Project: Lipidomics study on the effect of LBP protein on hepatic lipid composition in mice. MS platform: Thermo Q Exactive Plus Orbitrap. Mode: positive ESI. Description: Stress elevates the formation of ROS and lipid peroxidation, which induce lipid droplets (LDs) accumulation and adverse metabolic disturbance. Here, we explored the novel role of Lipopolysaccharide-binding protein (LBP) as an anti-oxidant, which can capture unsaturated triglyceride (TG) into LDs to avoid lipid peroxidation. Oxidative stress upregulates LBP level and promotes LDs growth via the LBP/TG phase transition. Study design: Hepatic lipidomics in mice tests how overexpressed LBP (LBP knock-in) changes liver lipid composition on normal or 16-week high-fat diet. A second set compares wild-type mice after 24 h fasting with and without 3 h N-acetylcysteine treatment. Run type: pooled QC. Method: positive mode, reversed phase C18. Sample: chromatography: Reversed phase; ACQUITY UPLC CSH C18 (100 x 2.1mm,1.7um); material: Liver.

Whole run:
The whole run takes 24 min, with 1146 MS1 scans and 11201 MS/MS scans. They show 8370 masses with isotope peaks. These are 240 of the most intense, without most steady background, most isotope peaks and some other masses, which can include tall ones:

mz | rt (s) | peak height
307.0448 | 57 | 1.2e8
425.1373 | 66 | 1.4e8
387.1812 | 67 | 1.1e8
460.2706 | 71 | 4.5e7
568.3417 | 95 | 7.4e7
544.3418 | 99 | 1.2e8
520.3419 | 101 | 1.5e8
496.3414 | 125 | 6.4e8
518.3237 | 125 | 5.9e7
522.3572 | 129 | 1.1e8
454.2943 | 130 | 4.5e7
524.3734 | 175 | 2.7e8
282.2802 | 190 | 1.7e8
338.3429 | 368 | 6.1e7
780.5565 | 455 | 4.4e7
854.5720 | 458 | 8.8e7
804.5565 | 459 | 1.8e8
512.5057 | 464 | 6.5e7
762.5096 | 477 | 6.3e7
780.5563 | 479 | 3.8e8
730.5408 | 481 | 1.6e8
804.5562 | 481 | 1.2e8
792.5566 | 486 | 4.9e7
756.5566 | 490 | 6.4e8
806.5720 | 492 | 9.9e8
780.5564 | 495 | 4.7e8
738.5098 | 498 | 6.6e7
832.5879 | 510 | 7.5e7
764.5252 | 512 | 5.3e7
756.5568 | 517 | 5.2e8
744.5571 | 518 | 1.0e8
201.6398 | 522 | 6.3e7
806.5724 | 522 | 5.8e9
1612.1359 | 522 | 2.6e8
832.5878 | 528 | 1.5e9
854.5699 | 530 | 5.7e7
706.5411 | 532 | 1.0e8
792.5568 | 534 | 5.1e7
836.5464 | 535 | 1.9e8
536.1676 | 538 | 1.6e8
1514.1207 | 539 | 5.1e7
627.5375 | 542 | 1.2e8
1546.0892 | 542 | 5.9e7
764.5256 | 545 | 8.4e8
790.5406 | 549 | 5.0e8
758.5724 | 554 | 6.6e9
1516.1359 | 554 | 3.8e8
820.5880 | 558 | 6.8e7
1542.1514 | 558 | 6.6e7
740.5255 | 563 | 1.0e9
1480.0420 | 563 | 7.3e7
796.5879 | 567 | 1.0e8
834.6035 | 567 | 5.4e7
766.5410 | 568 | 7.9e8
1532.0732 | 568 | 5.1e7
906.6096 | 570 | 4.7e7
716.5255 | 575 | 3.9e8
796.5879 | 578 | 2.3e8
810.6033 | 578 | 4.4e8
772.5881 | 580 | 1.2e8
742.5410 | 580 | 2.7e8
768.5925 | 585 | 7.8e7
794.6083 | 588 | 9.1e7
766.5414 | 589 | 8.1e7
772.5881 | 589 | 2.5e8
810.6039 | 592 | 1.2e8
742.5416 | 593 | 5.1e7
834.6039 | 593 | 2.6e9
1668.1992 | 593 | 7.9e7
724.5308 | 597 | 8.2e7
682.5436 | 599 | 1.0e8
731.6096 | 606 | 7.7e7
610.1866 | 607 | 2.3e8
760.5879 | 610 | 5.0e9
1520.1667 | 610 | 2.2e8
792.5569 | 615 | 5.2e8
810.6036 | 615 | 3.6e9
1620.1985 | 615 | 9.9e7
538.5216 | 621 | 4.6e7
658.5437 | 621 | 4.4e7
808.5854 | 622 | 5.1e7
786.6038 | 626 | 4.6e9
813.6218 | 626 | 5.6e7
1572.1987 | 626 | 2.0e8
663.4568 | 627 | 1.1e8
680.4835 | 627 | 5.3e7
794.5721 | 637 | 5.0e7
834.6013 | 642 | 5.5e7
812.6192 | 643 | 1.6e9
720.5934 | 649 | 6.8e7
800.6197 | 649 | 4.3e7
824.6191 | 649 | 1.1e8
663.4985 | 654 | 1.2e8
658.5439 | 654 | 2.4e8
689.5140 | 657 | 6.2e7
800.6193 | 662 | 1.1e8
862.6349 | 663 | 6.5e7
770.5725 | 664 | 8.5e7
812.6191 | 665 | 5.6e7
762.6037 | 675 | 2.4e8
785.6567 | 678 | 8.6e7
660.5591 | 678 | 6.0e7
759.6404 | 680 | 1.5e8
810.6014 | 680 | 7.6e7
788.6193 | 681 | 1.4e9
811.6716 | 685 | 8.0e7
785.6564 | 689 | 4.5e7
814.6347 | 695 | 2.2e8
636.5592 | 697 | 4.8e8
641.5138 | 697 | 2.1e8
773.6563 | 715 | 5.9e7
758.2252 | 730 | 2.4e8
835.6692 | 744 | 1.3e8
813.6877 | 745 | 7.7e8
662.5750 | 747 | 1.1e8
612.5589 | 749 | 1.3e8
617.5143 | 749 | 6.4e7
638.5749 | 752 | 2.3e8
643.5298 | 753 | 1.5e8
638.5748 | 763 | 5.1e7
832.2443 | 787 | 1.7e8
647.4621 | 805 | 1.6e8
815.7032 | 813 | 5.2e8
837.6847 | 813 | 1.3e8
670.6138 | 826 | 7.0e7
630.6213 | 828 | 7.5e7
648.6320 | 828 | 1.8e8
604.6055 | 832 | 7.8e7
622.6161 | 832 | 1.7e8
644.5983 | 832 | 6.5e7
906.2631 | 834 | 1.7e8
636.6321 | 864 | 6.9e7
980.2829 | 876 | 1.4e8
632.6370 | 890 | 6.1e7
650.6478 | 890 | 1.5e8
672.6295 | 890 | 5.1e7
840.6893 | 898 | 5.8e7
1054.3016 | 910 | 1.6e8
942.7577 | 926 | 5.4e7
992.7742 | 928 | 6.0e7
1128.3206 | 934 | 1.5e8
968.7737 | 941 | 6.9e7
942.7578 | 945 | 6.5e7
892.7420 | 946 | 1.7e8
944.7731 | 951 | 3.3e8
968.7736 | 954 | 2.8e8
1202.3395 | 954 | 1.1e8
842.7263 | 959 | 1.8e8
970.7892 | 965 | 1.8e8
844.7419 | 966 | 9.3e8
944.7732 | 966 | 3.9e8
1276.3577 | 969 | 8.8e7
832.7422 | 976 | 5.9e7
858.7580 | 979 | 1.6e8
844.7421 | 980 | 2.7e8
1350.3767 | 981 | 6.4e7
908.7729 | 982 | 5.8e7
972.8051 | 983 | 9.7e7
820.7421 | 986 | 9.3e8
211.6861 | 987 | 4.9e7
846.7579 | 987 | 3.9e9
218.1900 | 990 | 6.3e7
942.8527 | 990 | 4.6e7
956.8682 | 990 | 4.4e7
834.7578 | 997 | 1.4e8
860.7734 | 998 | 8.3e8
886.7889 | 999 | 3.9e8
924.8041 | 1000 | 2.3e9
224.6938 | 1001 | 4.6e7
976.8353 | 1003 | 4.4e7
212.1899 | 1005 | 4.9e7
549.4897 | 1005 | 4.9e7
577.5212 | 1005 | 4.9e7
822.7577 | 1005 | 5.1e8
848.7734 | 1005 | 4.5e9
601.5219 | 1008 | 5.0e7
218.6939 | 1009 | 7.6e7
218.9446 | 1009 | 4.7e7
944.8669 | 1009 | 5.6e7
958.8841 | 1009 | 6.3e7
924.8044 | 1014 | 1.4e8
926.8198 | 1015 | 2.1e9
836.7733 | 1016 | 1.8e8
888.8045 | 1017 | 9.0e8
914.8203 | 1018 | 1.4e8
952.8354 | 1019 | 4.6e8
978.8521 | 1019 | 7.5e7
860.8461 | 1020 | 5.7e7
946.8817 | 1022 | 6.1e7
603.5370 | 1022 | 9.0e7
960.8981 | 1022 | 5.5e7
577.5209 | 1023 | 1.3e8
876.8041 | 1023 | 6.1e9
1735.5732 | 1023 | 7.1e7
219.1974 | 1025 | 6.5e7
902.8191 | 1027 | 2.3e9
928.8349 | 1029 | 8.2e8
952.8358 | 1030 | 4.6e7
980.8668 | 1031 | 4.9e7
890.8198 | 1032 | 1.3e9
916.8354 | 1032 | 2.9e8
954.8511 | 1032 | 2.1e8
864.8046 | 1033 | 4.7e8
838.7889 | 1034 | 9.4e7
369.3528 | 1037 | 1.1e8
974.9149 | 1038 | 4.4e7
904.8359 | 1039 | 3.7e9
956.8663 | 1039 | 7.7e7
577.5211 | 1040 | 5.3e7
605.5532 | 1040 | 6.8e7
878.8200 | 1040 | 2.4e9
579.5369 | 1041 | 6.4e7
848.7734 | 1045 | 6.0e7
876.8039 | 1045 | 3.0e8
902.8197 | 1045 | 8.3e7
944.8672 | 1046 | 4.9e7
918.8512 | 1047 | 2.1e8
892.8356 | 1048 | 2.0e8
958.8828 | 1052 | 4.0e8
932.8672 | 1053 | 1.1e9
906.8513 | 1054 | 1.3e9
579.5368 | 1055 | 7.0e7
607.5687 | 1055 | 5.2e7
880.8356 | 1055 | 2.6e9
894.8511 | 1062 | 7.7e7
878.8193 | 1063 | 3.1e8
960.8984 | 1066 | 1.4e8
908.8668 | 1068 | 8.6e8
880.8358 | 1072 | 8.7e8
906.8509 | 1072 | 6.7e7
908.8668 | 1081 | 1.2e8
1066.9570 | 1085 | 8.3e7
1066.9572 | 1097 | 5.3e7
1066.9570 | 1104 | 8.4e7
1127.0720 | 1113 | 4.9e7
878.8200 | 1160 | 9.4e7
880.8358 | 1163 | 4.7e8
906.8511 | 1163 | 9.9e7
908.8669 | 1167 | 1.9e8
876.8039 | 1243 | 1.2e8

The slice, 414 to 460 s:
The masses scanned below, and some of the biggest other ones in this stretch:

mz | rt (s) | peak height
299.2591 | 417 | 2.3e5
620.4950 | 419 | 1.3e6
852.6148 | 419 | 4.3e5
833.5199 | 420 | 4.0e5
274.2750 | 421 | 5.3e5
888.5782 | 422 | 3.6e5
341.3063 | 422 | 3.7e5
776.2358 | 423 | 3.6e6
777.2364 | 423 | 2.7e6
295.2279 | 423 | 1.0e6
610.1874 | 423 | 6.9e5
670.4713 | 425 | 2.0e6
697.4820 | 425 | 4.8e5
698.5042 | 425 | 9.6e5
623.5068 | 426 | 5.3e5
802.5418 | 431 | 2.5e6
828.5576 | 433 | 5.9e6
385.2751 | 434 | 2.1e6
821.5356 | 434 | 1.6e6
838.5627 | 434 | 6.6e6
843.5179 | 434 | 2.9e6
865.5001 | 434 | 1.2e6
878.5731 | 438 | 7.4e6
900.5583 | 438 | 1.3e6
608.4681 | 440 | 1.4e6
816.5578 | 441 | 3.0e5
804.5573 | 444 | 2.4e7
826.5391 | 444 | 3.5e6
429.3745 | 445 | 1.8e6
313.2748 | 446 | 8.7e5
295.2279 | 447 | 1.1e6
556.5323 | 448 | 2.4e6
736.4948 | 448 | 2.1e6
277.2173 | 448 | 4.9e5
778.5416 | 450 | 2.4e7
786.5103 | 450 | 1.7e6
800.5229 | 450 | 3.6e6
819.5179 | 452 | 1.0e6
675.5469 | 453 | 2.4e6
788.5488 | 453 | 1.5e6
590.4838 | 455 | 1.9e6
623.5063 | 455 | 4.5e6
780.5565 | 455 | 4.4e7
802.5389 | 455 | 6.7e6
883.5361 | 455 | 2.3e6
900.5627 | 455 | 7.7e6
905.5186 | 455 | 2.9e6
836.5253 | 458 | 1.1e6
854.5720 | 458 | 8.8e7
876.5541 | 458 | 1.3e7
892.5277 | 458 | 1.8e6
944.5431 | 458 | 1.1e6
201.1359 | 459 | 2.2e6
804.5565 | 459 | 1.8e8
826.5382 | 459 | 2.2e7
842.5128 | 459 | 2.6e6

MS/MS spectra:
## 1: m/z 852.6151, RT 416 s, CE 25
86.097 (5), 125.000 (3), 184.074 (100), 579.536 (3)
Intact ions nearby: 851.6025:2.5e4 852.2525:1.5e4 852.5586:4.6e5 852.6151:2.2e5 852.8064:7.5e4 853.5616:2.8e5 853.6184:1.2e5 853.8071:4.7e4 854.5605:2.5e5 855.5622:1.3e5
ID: Probably PC 40:5;O, C48H86NO9P, as [M+H]+. The spectrum may be mixed.
Annotated peaks:
  86.097 C5H12N+
  184.074 C5H15NO4P+

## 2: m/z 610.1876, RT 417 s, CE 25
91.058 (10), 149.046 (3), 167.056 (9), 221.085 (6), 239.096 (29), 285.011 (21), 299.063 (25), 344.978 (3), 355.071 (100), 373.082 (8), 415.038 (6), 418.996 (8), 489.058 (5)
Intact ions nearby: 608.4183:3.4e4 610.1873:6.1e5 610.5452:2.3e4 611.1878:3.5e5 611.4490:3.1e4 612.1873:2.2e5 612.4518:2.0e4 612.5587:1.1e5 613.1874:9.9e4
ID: Likely siloxane background ion.

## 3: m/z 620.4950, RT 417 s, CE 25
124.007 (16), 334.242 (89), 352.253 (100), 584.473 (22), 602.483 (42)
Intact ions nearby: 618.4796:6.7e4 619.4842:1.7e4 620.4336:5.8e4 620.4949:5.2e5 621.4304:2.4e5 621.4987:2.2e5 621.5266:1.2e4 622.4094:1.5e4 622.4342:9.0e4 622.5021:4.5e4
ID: The ion is C34H70NO6S+.

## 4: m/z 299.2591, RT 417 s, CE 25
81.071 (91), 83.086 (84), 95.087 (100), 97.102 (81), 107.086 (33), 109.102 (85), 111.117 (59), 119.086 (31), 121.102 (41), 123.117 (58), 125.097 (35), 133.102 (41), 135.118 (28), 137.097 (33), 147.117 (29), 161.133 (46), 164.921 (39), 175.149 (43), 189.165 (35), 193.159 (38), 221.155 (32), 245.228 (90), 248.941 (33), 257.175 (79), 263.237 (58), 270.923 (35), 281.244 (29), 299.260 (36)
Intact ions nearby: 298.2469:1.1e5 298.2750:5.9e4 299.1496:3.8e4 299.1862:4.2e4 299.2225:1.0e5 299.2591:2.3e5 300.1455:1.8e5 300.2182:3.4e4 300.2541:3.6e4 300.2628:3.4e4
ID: Likely formula C18H34O3 ([M+H]+, ion C18H35O3+). The spectrum may be mixed.
Structure candidates for C18H34O3 [M+H]+, most likely first:
  FA 18:1+1O, CCCCCCCCC1OC1CCCCCCCC(=O)O 11%
  10-Oxooctadecanoic acid, CCCCCCCCC(=O)CCCCCCCCC(=O)O 5%
  12-Oxooctadecanoic acid, CCCCCCC(=O)CCCCCCCCCCC(=O)O 4%
  none of these 80%
Annotated peaks:
  81.071 C6H9+
  83.086 C6H11+
  95.087 C7H11+
  97.102 C7H13+
  107.086 C8H11+
  109.102 C8H13+
  111.117 C8H15+
  119.086 C9H11+
  121.102 C9H13+
  123.117 C9H15+
  125.097 C8H13O+
  133.102 C10H13+
  135.118 C10H15+
  137.097 C9H13O+
  147.117 C11H15+
  161.133 C12H17+
  245.228 C18H29+ (loss of 3 H2O)
  299.260 C18H35O3+ precursor

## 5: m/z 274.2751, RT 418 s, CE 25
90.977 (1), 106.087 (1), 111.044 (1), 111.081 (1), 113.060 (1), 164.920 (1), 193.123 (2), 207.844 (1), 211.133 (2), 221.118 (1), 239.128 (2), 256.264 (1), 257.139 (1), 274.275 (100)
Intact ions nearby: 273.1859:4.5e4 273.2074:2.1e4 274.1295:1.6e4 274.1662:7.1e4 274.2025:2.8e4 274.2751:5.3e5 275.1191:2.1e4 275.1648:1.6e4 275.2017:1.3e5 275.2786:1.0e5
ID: Ion formula probably C16H36NO2+.

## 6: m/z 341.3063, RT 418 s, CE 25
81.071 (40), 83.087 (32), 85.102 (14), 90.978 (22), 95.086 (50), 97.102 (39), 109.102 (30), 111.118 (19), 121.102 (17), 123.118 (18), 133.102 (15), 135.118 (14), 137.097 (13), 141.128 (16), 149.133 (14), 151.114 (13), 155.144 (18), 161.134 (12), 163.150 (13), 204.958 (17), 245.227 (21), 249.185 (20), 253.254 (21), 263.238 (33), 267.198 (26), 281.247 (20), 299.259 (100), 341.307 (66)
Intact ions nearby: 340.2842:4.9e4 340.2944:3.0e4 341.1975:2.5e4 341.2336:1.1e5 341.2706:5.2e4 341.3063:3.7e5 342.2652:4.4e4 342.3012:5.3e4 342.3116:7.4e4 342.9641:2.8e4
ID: Likely formula C21H40O3 ([M+H]+, ion C21H41O3+).
Annotated peaks:
  81.071 C6H9+
  83.087 C6H11+
  85.102 C6H13+
  95.086 C7H11+
  97.102 C7H13+
  109.102 C8H13+
  111.118 C8H15+
  121.102 C9H13+
  123.118 C9H15+
  133.102 C10H13+
  135.118 C10H15+
  137.097 C9H13O+
  141.128 C9H17O+
  149.133 C11H17+
  151.114 C10H15O+
  155.144 C10H19O+
  161.134 C12H17+
  163.150 C12H19+
  245.227 C18H29+
  253.254 C17H33O+ (loss of C4H8O2)
  263.238 C18H31O+
  341.307 C21H41O3+ precursor

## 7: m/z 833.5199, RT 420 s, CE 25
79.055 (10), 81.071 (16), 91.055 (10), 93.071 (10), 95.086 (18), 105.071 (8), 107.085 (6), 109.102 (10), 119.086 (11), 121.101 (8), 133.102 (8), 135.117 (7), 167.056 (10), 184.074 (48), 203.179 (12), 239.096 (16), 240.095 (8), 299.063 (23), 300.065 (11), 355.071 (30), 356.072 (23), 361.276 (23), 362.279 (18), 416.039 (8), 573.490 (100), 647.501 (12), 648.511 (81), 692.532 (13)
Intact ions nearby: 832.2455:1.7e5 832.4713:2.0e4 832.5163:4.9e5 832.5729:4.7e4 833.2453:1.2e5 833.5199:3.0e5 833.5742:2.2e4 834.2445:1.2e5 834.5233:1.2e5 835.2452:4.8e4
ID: By mass alone: 135.117 C10H15+, 133.102 C10H13+, 121.101 C9H13+, 119.086 C9H11+, 109.102 C8H13+, 105.071 C8H9+, 95.086 C7H11+, 93.071 C7H9+, 91.055 C7H7+, 81.071 C6H9+, 79.055 C6H7+. Formula: undetermined. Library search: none.

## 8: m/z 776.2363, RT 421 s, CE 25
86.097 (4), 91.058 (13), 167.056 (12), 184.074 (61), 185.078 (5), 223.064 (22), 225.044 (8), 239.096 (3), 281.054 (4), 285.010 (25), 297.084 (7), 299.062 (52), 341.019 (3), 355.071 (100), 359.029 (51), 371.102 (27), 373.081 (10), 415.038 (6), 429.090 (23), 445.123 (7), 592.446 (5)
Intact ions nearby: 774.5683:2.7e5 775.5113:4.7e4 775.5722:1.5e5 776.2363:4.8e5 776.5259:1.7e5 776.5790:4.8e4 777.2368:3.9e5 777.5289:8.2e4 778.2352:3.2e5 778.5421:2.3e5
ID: Likely siloxane background ion.

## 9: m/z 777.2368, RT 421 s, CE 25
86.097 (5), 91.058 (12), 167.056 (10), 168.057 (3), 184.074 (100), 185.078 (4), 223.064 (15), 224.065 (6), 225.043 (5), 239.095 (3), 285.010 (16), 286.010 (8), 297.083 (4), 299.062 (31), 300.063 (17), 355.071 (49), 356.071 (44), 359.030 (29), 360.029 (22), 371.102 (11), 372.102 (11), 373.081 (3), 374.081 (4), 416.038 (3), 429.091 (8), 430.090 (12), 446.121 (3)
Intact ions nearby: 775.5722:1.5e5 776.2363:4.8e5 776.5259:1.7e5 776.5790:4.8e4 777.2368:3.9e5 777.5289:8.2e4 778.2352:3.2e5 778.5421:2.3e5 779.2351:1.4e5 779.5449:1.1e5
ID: Likely siloxane background ion.

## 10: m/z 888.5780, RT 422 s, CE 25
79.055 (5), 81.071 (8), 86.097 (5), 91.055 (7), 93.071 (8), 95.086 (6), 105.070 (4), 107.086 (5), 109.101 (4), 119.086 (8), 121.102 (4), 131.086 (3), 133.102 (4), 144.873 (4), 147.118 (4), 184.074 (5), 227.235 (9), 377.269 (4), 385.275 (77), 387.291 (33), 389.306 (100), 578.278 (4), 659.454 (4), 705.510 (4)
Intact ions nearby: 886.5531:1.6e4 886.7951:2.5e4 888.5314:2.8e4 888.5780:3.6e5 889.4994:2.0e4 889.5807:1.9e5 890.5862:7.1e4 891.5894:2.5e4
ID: The ion is C50H83NO10P+. Class: Glycerophospholipids.
Annotated peaks:
  79.055 C6H7+
  81.071 C6H9+
  86.097 C5H12N+
  91.055 C7H7+
  93.071 C7H9+
  95.086 C7H11+
  107.086 C8H11+
  119.086 C9H11+
  121.102 C9H13+
  147.118 C11H15+
  184.074 C5H15NO4P+
  387.291 C25H39O3+
  705.510 C38H74O9P+

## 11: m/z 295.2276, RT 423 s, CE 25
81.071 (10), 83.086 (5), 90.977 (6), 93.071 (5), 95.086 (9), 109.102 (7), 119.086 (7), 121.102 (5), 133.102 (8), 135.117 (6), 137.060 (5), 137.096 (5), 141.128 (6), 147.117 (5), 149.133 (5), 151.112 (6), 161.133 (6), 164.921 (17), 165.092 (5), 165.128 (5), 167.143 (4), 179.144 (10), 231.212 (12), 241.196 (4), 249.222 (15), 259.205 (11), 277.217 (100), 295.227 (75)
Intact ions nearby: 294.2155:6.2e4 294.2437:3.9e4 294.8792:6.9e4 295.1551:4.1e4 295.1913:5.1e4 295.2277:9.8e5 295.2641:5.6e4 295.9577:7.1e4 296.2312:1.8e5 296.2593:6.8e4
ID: Neutral losses: CH2O2 to 249.222, CH2O2 + H2O to 231.212. By mass alone: 161.133 C12H17+, 133.102 C10H13+, 121.102 C9H13+, 119.086 C9H11+, 109.102 C8H13+, 95.086 C7H11+, 83.086 C6H11+, 81.071 C6H9+. Formula: undetermined. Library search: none.

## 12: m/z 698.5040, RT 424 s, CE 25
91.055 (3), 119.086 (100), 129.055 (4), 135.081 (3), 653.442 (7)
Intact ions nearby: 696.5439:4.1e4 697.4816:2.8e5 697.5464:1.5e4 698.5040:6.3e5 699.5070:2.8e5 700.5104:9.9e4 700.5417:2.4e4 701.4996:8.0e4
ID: By mass alone: 119.086 C9H11+. Formula candidates: C42H68NO7+ 0.18. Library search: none.

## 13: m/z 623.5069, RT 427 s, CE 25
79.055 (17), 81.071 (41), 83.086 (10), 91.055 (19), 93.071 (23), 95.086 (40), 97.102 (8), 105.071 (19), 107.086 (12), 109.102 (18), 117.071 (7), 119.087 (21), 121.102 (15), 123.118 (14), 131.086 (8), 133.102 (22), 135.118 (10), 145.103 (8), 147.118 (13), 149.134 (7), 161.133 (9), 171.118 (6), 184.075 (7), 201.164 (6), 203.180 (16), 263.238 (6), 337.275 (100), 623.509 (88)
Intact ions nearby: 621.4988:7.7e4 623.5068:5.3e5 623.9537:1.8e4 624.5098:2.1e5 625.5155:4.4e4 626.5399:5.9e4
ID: The ion is C41H67O4+. Class: Glycerolipids.
Annotated peaks:
  79.055 C6H7+
  81.071 C6H9+
  83.086 C6H11+
  91.055 C7H7+
  93.071 C7H9+
  95.086 C7H11+
  97.102 C7H13+
  105.071 C8H9+
  107.086 C8H11+
  109.102 C8H13+
  117.071 C9H9+
  119.087 C9H11+
  121.102 C9H13+
  123.118 C9H15+
  131.086 C10H11+
  133.102 C10H13+
  135.118 C10H15+
  145.103 C11H13+
  147.118 C11H15+
  149.134 C11H17+
  161.133 C12H17+
  171.118 C13H15+
  203.180 C15H23+
  623.509 C41H67O4+ precursor

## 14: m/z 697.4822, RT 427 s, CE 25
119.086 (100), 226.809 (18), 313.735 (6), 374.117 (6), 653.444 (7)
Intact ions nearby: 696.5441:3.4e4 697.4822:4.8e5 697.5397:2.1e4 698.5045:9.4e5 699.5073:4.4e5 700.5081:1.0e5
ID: By mass alone: 119.086 C9H11+. Formula candidates: C41H65N2O7+ 0.09. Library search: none.

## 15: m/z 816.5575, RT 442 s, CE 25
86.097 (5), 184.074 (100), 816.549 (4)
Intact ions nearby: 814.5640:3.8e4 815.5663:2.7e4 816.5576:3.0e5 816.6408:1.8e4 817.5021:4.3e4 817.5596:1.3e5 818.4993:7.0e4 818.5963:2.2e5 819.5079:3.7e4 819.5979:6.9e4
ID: The ion is C47H79NO8P+. Class: Glycerophospholipids. A better scan would help confirm this.
Annotated peaks:
  86.097 C5H12N+
  184.074 C5H15NO4P+

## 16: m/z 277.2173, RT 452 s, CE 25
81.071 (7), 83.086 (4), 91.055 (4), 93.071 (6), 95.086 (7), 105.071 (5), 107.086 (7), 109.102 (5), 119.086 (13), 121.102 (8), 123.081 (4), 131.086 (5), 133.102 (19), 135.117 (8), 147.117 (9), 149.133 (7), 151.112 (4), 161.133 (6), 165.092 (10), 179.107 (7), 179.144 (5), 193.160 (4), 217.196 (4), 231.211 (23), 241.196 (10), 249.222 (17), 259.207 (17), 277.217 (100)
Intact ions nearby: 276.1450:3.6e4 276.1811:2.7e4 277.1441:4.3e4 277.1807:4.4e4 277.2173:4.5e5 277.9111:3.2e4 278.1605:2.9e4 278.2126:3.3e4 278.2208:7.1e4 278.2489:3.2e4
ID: The ion is C18H29O2+.
Annotated peaks:
  81.071 C6H9+
  83.086 C6H11+
  91.055 C7H7+
  93.071 C7H9+
  95.086 C7H11+
  105.071 C8H9+
  107.086 C8H11+
  109.102 C8H13+
  119.086 C9H11+
  121.102 C9H13+
  123.081 C8H11O+
  131.086 C10H11+
  133.102 C10H13+
  135.117 C10H15+
  147.117 C11H15+
  149.133 C11H17+
  151.112 C10H15O+
  161.133 C12H17+
  165.092 C10H13O2+
  179.107 C11H15O2+ (loss of C7H14)
  179.144 C12H19O+ (loss of C6H10O)
  193.160 C13H21O+ (loss of C5H8O)
  241.196 C18H25+ (loss of 2 H2O)
  259.207 C18H27O+ (loss of H2O)
  277.217 C18H29O2+ precursor

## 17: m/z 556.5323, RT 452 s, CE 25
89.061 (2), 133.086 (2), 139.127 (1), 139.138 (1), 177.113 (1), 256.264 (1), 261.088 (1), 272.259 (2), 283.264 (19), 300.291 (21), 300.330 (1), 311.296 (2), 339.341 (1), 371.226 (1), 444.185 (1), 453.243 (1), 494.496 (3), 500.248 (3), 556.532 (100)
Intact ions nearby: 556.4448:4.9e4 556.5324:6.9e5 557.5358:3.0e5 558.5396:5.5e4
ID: Ion formula probably C34H70NO4+. This spectrum alone may not be enough to confirm it.

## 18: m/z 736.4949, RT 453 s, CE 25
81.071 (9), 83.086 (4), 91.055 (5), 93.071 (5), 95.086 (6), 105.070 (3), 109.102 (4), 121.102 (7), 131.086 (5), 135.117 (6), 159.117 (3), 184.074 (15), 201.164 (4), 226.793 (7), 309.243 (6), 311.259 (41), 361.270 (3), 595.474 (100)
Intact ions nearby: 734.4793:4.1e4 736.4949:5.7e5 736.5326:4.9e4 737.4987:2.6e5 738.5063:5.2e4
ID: The ion is C41H71NO8P+.

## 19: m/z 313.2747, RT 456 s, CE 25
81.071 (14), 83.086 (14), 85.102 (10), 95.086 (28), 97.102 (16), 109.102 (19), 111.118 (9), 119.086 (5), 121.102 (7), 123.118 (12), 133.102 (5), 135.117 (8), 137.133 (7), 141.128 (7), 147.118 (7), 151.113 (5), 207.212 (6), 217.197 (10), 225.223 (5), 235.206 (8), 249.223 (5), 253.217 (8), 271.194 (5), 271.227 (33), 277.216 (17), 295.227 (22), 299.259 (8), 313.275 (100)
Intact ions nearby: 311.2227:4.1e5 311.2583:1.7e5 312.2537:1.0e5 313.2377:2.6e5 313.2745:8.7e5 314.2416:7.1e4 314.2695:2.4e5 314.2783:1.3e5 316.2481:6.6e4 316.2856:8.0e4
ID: The ion is C19H37O3+. May be an in-source fragment.
Annotated peaks:
  81.071 C6H9+
  83.086 C6H11+
  85.102 C6H13+
  95.086 C7H11+
  97.102 C7H13+
  109.102 C8H13+
  111.118 C8H15+
  119.086 C9H11+
  121.102 C9H13+
  123.118 C9H15+
  133.102 C10H13+
  135.117 C10H15+
  137.133 C10H17+
  141.128 C9H17O+
  147.118 C11H15+
  151.113 C10H15O+
  207.212 C15H27+
  217.197 C16H25+
  225.223 C15H29O+ (loss of C4H8O2)
  249.223 C17H29O+
  253.217 C16H29O2+ (loss of C3H8O)
  299.259 C18H35O3+ (loss of CH2)
  313.275 C19H37O3+ precursor

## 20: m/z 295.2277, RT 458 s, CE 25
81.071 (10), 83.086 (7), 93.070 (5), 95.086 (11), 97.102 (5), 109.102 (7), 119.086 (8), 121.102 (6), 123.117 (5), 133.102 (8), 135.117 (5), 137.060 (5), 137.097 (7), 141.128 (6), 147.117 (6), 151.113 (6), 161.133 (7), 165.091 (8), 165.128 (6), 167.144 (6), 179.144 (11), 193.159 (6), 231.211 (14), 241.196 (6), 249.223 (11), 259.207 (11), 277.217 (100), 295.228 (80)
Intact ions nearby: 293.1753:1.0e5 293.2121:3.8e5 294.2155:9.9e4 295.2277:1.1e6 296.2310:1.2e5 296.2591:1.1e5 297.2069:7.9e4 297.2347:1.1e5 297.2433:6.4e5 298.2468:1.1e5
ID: Likely formula C18H30O3 ([M+H]+, ion C18H31O3+).

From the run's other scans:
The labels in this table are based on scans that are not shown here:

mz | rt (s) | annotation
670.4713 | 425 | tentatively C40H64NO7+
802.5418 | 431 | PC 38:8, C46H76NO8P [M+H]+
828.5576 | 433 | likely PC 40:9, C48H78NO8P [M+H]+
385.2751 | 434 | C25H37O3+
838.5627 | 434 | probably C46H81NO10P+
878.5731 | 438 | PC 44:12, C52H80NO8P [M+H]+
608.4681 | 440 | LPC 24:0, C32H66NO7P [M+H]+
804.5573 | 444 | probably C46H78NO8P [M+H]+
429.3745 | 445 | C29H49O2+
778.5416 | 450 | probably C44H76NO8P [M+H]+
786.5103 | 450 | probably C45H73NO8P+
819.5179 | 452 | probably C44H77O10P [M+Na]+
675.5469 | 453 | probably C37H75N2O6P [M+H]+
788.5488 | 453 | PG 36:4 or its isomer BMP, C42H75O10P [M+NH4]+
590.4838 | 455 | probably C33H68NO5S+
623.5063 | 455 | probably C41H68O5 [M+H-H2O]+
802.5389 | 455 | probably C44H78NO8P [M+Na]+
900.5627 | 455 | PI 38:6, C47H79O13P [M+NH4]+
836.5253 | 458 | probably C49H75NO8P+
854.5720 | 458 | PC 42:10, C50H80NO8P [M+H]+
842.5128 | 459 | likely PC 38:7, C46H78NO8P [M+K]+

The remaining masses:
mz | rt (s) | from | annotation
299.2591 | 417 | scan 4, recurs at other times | probably C18H34O3 [M+H]+ (the spectrum may be mixed) (perhaps background, or a peak's tail)
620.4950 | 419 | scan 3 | probably C34H70NO6S+
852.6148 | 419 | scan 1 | likely PC 40:5;O, C48H86NO9P [M+H]+ (the spectrum may be mixed)
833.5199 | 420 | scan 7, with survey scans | probably an isotope peak of 832.5159
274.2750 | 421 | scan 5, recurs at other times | tentatively C16H36NO2+ (perhaps background, or a peak's tail)
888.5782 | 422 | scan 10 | C50H83NO10P+
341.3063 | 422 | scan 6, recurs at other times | probably C21H40O3 [M+H]+ (perhaps background, or a peak's tail)
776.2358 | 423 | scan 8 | probably a siloxane background ion
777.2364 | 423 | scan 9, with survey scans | probably an isotope peak of 776.2358
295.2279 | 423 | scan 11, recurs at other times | unlabelled (perhaps background, or a peak's tail)
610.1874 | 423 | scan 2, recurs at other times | probably a siloxane background ion (perhaps background, or a peak's tail)
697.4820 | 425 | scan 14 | unlabelled
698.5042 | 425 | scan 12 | unlabelled
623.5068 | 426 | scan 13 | C41H67O4+
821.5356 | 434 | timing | probably [M+H]+ of the molecule that gives 838.5627 (C46H77O10P)
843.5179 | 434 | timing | probably [M+Na]+ of the molecule that gives 838.5627 (C46H77O10P)
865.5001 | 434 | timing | probably [M+2Na-H]+ of the molecule that gives 838.5627 (C46H77O10P)
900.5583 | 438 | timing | probably [M+Na]+ of the molecule that gives 878.5731 (PC 44:12)
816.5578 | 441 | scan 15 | probably C47H79NO8P+
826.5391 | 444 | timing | probably [M+Na]+ of the molecule that gives 804.5573 (C46H78NO8P)
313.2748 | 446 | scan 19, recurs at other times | C19H37O3+ (perhaps background, or a peak's tail)
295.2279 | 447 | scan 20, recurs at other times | probably C18H30O3 [M+H]+ (perhaps background, or a peak's tail)
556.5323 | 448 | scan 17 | tentatively C34H70NO4+
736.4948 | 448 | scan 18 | probably C41H71NO8P+
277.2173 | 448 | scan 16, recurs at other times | C18H29O2+ (perhaps background, or a peak's tail)
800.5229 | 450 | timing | probably [M+Na]+ of the molecule that gives 778.5416 (C44H76NO8P)
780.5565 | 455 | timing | probably [M+H]+ of the molecule that gives 802.5389 (C44H78NO8P)
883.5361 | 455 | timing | probably [M+H]+ of the molecule that gives 900.5627 (PI 38:6)
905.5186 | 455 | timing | probably [M+Na]+ of the molecule that gives 900.5627 (PI 38:6)
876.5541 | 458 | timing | probably [M+Na]+ of the molecule that gives 854.5720 (PC 42:10)
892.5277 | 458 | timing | probably [M+K]+ of the molecule that gives 854.5720 (PC 42:10)
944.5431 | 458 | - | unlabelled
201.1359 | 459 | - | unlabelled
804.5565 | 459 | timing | probably [M+H]+ of the molecule that gives 842.5128 (likely PC 38:7)
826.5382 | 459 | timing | probably [M+Na]+ of the molecule that gives 842.5128 (likely PC 38:7)

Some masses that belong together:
- At 434 s, 4 masses probably come from one molecule, C46H77O10P: 838.5627 [M+NH4]+, 821.5356 [M+H]+, 843.5179 [M+Na]+ and 865.5001 [M+2Na-H]+.
- At 438 s, 2 masses probably come from one molecule, PC 44:12 (C52H80NO8P): 878.5731 [M+H]+ and 900.5583 [M+Na]+.
- At 444 s, 2 masses probably come from one molecule, C46H78NO8P: 804.5573 [M+H]+ and 826.5391 [M+Na]+.
- At 450 s, 2 masses probably come from one molecule, C44H76NO8P: 778.5416 [M+H]+ and 800.5229 [M+Na]+.
- At 455 s, 3 masses probably come from one molecule, PI 38:6 (C47H79O13P): 900.5627 [M+NH4]+, 883.5361 [M+H]+ and 905.5186 [M+Na]+.
- At 455 s, 2 masses probably come from one molecule, C44H78NO8P: 802.5389 [M+Na]+ and 780.5565 [M+H]+.
- At 458 s, 3 masses probably come from one molecule, PC 42:10 (C50H80NO8P): 854.5720 [M+H]+, 876.5541 [M+Na]+ and 892.5277 [M+K]+.
- At 459 s, 3 masses probably come from one molecule, likely PC 38:7 (C46H78NO8P): 842.5128 [M+K]+, 804.5565 [M+H]+ and 826.5382 [M+Na]+.